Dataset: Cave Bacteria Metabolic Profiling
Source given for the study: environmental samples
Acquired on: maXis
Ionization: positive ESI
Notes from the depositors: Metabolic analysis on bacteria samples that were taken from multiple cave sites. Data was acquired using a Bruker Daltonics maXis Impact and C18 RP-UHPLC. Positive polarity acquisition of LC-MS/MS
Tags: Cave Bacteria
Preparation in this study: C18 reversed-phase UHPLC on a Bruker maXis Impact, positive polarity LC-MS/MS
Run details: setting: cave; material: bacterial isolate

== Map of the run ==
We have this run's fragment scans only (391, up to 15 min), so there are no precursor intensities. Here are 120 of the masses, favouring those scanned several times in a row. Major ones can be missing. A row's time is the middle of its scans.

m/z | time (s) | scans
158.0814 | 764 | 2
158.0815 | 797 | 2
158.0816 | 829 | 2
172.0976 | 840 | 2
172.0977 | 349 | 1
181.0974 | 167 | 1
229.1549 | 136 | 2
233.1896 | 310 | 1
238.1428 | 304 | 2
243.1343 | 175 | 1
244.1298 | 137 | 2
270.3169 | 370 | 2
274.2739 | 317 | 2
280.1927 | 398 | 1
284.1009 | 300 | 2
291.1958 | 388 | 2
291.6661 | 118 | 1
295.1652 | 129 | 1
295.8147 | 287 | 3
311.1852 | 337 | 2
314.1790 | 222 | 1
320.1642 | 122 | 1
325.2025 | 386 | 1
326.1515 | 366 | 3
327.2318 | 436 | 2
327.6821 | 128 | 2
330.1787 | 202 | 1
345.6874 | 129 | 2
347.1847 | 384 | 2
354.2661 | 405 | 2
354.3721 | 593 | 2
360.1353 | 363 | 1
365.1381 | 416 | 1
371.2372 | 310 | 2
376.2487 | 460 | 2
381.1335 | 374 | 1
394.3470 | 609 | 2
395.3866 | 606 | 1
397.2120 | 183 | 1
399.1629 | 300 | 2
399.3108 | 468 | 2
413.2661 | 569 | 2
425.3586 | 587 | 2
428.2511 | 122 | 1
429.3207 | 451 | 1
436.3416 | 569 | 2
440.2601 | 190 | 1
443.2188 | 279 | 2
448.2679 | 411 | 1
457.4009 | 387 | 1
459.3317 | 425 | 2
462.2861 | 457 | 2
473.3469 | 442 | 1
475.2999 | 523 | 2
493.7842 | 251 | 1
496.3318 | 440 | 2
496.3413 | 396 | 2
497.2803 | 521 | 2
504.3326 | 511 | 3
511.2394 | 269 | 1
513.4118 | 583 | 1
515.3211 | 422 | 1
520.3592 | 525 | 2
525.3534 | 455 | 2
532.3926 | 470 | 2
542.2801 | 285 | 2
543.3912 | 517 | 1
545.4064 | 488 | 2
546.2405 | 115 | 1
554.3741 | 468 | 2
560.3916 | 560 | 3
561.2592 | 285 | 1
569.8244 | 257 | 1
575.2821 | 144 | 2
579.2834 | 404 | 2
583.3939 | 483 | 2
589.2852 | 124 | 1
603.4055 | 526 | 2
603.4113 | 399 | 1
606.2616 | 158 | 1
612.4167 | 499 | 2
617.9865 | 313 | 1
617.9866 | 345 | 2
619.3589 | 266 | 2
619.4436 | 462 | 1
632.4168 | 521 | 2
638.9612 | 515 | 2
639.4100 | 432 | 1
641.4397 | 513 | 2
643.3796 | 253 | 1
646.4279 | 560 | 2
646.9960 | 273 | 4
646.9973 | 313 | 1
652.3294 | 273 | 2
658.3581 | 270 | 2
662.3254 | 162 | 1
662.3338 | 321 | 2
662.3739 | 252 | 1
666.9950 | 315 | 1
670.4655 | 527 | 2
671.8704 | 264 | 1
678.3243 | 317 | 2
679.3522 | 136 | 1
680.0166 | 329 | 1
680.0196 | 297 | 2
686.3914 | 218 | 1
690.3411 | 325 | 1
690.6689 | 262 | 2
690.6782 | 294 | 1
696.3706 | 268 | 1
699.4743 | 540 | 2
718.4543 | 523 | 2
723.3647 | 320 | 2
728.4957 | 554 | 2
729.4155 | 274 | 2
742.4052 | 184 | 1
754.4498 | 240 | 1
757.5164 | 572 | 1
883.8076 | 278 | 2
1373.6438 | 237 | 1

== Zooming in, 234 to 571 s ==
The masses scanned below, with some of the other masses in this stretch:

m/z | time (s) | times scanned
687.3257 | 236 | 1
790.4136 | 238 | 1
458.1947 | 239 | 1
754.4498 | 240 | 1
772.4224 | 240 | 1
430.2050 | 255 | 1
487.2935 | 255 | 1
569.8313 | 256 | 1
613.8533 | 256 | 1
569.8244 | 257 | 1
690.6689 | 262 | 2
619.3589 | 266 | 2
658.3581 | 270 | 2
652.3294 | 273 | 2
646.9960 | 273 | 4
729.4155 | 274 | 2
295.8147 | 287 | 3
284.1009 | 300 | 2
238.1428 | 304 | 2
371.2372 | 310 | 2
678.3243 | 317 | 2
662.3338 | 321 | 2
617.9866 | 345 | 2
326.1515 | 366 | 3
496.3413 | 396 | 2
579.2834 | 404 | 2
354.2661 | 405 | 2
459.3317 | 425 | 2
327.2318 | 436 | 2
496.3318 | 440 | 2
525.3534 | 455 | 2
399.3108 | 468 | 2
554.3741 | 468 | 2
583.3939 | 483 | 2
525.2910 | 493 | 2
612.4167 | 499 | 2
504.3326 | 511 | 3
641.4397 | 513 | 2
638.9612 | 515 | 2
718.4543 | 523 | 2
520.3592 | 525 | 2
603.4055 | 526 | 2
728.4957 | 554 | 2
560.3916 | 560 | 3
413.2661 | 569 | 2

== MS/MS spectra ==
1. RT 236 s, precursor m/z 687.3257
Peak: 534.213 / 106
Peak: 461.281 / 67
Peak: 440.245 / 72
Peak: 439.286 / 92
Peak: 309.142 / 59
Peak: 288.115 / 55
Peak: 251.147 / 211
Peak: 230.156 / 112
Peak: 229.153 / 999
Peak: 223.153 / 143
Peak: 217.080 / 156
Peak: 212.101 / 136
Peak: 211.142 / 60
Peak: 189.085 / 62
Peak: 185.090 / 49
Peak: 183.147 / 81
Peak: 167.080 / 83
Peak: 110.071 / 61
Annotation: Formula: undetermined. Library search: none.

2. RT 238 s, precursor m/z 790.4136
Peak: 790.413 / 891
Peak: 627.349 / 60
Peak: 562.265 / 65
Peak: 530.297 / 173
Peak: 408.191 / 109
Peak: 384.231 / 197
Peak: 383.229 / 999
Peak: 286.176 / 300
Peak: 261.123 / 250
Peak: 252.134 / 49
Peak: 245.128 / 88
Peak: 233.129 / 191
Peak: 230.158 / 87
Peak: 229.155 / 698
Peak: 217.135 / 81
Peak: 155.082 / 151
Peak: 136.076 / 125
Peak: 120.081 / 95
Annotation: [M+H]+ of C41H55N7O9; probably CCC(C)C(NC(=O)C1CCCN1C(=O)CNC(=O)C1CCCN1C(=O)C(Cc1ccccc1)NC(=O)C1CCCN1C(=O)C(N)Cc1ccc(O)cc1)C(=O)O or a near isomer.
Annotated peaks:
120.081 C8H10N+
136.076 C8H10NO+
155.082 C7H11N2O2+
217.135 C13H17N2O+
229.155 C11H21N2O3+
233.129 C13H17N2O2+
245.128 C14H17N2O2+
252.134 C12H18N3O3+
261.123 C14H17N2O3+
790.413 C41H56N7O9+ (precursor)

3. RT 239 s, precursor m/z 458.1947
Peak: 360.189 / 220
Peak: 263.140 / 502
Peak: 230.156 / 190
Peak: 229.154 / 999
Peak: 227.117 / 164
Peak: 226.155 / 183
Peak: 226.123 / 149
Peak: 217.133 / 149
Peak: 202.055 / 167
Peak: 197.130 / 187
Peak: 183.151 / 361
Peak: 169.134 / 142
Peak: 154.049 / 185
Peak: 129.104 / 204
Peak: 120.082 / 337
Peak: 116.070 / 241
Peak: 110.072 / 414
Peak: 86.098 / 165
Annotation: Fragments with one fitting formula: 116.070 C5H10NO2+, 86.098 C5H12N+. Often a marker: 86.098 (leucine or isoleucine immonium); isomers are possible. Formula: undetermined. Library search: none.

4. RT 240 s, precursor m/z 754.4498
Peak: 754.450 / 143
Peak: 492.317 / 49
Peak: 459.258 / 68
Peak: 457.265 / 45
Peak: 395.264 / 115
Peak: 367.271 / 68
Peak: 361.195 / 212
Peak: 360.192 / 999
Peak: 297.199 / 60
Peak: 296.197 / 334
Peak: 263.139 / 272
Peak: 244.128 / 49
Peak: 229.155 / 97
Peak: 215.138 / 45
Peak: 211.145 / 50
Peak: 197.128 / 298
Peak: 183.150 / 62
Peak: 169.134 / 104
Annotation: C39H60N7O8+; most likely C39H59N7O8 as [M+H]+. No structure assigned.
Annotated peaks:
169.134 C9H17N2O+
183.150 C10H19N2O+
197.128 C10H17N2O2+
211.145 C11H19N2O2+
215.138 C10H19N2O3+
229.155 C11H21N2O3+
263.139 C14H19N2O3+
296.197 C15H26N3O3+
754.450 C39H60N7O8+ (precursor)
Chance of each structure for C39H59N7O8 [M+H]+:
CC(C)C(N)C(=O)N1CCCC1C(=O)NC(C(=O)NC(C(=O)N1CCCC1C(=O)N1CCCC1C(=O)NC(Cc1ccccc1)C(=O)O)C(C)C)C(C)C (in silico) 12%
not listed 88%

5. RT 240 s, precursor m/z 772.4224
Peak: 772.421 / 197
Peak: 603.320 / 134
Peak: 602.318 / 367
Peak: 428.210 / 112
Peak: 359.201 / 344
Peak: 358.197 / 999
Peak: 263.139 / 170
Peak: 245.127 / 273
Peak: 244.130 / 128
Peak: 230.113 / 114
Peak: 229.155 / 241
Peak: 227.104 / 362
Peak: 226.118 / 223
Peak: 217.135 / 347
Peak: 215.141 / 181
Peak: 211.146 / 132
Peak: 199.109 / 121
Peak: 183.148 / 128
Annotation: Formula: undetermined. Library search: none.

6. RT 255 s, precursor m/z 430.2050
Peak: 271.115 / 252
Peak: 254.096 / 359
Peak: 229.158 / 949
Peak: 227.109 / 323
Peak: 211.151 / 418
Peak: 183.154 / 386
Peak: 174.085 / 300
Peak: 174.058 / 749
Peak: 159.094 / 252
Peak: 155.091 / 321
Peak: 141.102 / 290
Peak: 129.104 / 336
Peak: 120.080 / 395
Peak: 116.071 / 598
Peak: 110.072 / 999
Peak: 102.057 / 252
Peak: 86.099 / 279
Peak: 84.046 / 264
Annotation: Tentative composition C19H32N3O6S+. A better scan would help confirm this.
Annotated peaks:
84.046 C4H6NO+
102.057 C4H8NO2+
110.072 C5H8N3+
116.071 C5H10NO2+
120.080 C8H10N+
129.104 C6H13N2O+
141.102 C7H13N2O+
159.094 C7H15N2S+
174.058 C7H12NO2S+
174.085 C6H12N3O3+
211.151 C13H23S+
229.158 C16H21O+
254.096 C11H16N3O2S+

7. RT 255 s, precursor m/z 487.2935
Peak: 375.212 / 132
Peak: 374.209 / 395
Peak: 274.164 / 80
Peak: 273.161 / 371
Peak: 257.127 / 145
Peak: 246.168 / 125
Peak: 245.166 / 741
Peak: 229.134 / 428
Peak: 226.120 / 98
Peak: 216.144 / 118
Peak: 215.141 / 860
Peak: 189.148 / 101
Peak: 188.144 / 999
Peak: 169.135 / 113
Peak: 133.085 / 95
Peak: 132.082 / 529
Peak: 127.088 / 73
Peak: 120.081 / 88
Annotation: C26H39N4O5+; most likely C26H38N4O5 as [M+H]+. No structure assigned.
Annotated peaks:
120.081 C8H10N+
127.088 C6H11N2O+
132.082 C9H10N+
169.135 C9H17N2O+
188.144 C13H18N+
226.120 C10H16N3O3+
229.134 C14H17N2O+
245.166 C15H21N2O+
273.161 C16H21N2O2+

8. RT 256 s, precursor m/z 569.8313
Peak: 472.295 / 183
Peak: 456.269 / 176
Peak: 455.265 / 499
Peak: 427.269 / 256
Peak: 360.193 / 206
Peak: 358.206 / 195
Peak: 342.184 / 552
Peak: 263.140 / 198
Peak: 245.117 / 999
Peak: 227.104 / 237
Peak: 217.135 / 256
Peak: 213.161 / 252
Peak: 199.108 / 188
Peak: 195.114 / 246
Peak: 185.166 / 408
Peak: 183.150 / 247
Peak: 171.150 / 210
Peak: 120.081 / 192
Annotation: Formula: undetermined. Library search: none.

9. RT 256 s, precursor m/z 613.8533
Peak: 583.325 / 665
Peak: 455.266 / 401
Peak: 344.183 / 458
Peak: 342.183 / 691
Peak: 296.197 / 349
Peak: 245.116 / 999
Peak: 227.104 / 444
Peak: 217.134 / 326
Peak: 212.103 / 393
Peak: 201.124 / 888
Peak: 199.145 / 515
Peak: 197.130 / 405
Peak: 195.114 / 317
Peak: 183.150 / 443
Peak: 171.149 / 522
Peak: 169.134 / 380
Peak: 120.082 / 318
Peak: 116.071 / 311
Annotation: Fragments with one fitting formula: 116.071 C5H10NO2+. Formula: undetermined. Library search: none.

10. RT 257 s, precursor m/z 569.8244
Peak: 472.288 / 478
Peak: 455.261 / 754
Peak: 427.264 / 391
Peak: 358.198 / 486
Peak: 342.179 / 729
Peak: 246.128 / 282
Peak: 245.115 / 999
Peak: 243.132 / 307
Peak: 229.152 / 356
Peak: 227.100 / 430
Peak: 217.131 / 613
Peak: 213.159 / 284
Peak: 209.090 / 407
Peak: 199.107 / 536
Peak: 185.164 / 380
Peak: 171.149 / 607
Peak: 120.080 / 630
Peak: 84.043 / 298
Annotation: Formula: undetermined. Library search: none.

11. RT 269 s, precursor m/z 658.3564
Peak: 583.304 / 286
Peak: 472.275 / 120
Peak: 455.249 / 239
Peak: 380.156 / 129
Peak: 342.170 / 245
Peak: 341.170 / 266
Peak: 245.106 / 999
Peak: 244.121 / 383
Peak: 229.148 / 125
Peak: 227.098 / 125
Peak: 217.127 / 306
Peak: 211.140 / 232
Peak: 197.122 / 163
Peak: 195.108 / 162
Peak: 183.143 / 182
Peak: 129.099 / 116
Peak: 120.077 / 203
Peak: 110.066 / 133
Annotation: Formula: undetermined. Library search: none.

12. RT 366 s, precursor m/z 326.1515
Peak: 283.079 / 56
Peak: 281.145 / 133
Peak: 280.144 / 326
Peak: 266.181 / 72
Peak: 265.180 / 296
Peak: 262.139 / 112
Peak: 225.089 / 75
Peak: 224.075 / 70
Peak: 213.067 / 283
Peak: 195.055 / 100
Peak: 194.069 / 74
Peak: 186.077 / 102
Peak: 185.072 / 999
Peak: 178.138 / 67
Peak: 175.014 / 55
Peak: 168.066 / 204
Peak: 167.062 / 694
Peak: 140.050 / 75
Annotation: C18H20N3O3+; most likely C18H19N3O3 as [M+H]+. No structure assigned.
Annotated peaks:
140.050 C10H6N+
167.062 C11H7N2+
185.072 C11H9N2O+
195.055 C12H7N2O+
213.067 C12H9N2O2+
225.089 C15H13O2+
280.144 C17H18N3O+ loss of CH2O2
Chance of each structure for C18H19N3O3 [M+H]+:
CC(C)CC(NC(=O)c1cc2c(cn1)[nH]c1ccccc12)C(=O)O 51%
CCC(C)C(NC(=O)c1cc2c(cn1)[nH]c1ccccc12)C(=O)O 7%
not listed 42%

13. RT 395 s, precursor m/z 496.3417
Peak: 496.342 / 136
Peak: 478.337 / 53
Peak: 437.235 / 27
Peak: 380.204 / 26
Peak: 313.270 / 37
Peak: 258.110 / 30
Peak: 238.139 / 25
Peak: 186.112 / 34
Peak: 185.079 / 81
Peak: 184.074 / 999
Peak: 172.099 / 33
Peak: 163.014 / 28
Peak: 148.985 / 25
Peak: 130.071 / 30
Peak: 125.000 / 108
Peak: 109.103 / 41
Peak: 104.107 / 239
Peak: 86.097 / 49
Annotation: Lipid: LPC 16:0 (C24H50NO7P, [M+H]+).
Annotated peaks:
86.097 C5H12N+
104.107 C5H14NO+
109.103 C8H13+
125.000 C2H6O4P+
496.342 C24H51NO7P+ (precursor)

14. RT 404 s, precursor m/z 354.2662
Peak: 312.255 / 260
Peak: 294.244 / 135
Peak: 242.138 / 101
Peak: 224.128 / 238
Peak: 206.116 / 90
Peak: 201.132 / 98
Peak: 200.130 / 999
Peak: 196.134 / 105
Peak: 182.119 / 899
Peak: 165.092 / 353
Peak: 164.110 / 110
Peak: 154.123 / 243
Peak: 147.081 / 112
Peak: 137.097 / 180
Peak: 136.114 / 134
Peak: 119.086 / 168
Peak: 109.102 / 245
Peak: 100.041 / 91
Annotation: Composition C20H36NO4+; not identified further.
Annotated peaks:
100.041 C4H6NO2+
109.102 C8H13+
119.086 C9H11+
136.114 C9H14N+
137.097 C9H13O+
147.081 C10H11O+
154.123 C9H16NO+
165.092 C10H13O2+
182.119 C10H16NO2+
196.134 C11H18NO2+
200.130 C10H18NO3+
224.128 C12H18NO3+
242.138 C12H20NO4+
294.244 C18H32NO2+ loss of C2H4O2
312.255 C18H34NO3+ loss of C2H2O

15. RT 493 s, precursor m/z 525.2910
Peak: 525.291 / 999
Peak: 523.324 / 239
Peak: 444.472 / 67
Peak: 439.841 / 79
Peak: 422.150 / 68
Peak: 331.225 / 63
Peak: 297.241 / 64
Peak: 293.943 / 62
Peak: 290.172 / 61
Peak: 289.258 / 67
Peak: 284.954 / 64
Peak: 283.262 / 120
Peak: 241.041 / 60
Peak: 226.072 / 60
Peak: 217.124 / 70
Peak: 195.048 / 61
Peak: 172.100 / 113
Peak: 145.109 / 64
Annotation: Formula: undetermined. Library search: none.

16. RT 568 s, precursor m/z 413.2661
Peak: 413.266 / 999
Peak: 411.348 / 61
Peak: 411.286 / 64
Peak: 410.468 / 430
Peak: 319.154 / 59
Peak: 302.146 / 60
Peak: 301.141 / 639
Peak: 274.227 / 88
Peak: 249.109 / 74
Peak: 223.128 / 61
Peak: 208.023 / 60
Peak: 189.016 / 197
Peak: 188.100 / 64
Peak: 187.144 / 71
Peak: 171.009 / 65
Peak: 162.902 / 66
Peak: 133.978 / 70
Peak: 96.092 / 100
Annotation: Composition C24H38NaO4+; not identified further.
Annotated peaks:
189.016 C8H6NaO4+
249.109 C12H18NaO4+
301.141 C16H22NaO4+
413.266 C24H38NaO4+ (precursor)
Chance of each structure for C24H38O4 [M+Na]+:
Diisooctyl phthalate, CC(C)CCCCCOC(=O)c1ccccc1C(=O)OCCCCCC(C)C 18%
Dioctyl Phthalate, CCCCCCCCOC(=O)c1ccccc1C(=O)OCCCCCCCC 11%
CCCCCCC(C)OC(=O)c1ccccc1C(=O)OC(C)CCCCCC 4%
Di-n-2-propylpentylphthalate, CCCC(CCC)COC(=O)c1ccccc1C(=O)OCC(CCC)CCC 4%
not listed 63%

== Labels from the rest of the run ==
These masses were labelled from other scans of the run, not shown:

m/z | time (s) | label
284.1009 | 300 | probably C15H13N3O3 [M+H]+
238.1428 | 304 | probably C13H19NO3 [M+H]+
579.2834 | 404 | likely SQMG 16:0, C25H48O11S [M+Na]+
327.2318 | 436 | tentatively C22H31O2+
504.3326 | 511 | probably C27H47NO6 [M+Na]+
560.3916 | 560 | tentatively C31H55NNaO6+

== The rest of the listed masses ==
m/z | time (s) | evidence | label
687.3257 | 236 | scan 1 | unknown
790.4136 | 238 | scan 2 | likely CCC(C)C(NC(=O)C1CCCN1C(=O)CNC(=O)C1CCCN1C(=O)C(Cc1ccccc1)NC(=O)C1CCCN1C(=O)C(N)Cc1ccc(O)cc1)C(=O)O or an isomer, C41H55N7O9 [M+H]+
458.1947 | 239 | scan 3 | unknown
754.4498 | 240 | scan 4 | probably C39H59N7O8 [M+H]+
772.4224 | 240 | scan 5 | unknown
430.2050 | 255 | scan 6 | tentatively C19H32N3O6S+
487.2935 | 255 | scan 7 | probably C26H38N4O5 [M+H]+
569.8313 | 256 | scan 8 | unknown
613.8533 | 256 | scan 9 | unknown
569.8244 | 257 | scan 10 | unknown
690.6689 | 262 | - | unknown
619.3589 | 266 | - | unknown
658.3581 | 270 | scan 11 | unknown
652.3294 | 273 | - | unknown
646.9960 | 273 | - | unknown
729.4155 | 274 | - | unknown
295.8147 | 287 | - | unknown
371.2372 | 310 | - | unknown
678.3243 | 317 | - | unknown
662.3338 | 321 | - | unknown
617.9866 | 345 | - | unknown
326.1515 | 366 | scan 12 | probably C18H19N3O3 [M+H]+
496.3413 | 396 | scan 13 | LPC 16:0, C24H50NO7P [M+H]+
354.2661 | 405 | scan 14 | C20H36NO4+
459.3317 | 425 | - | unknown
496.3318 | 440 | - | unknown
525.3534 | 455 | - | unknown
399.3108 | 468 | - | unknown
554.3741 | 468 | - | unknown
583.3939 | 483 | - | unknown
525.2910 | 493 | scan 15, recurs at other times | unknown (perhaps background, or a peak's tail)
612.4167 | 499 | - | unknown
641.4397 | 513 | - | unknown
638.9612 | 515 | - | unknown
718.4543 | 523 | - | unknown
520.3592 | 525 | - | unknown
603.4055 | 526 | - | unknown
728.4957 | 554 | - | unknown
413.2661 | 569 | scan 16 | C24H38NaO4+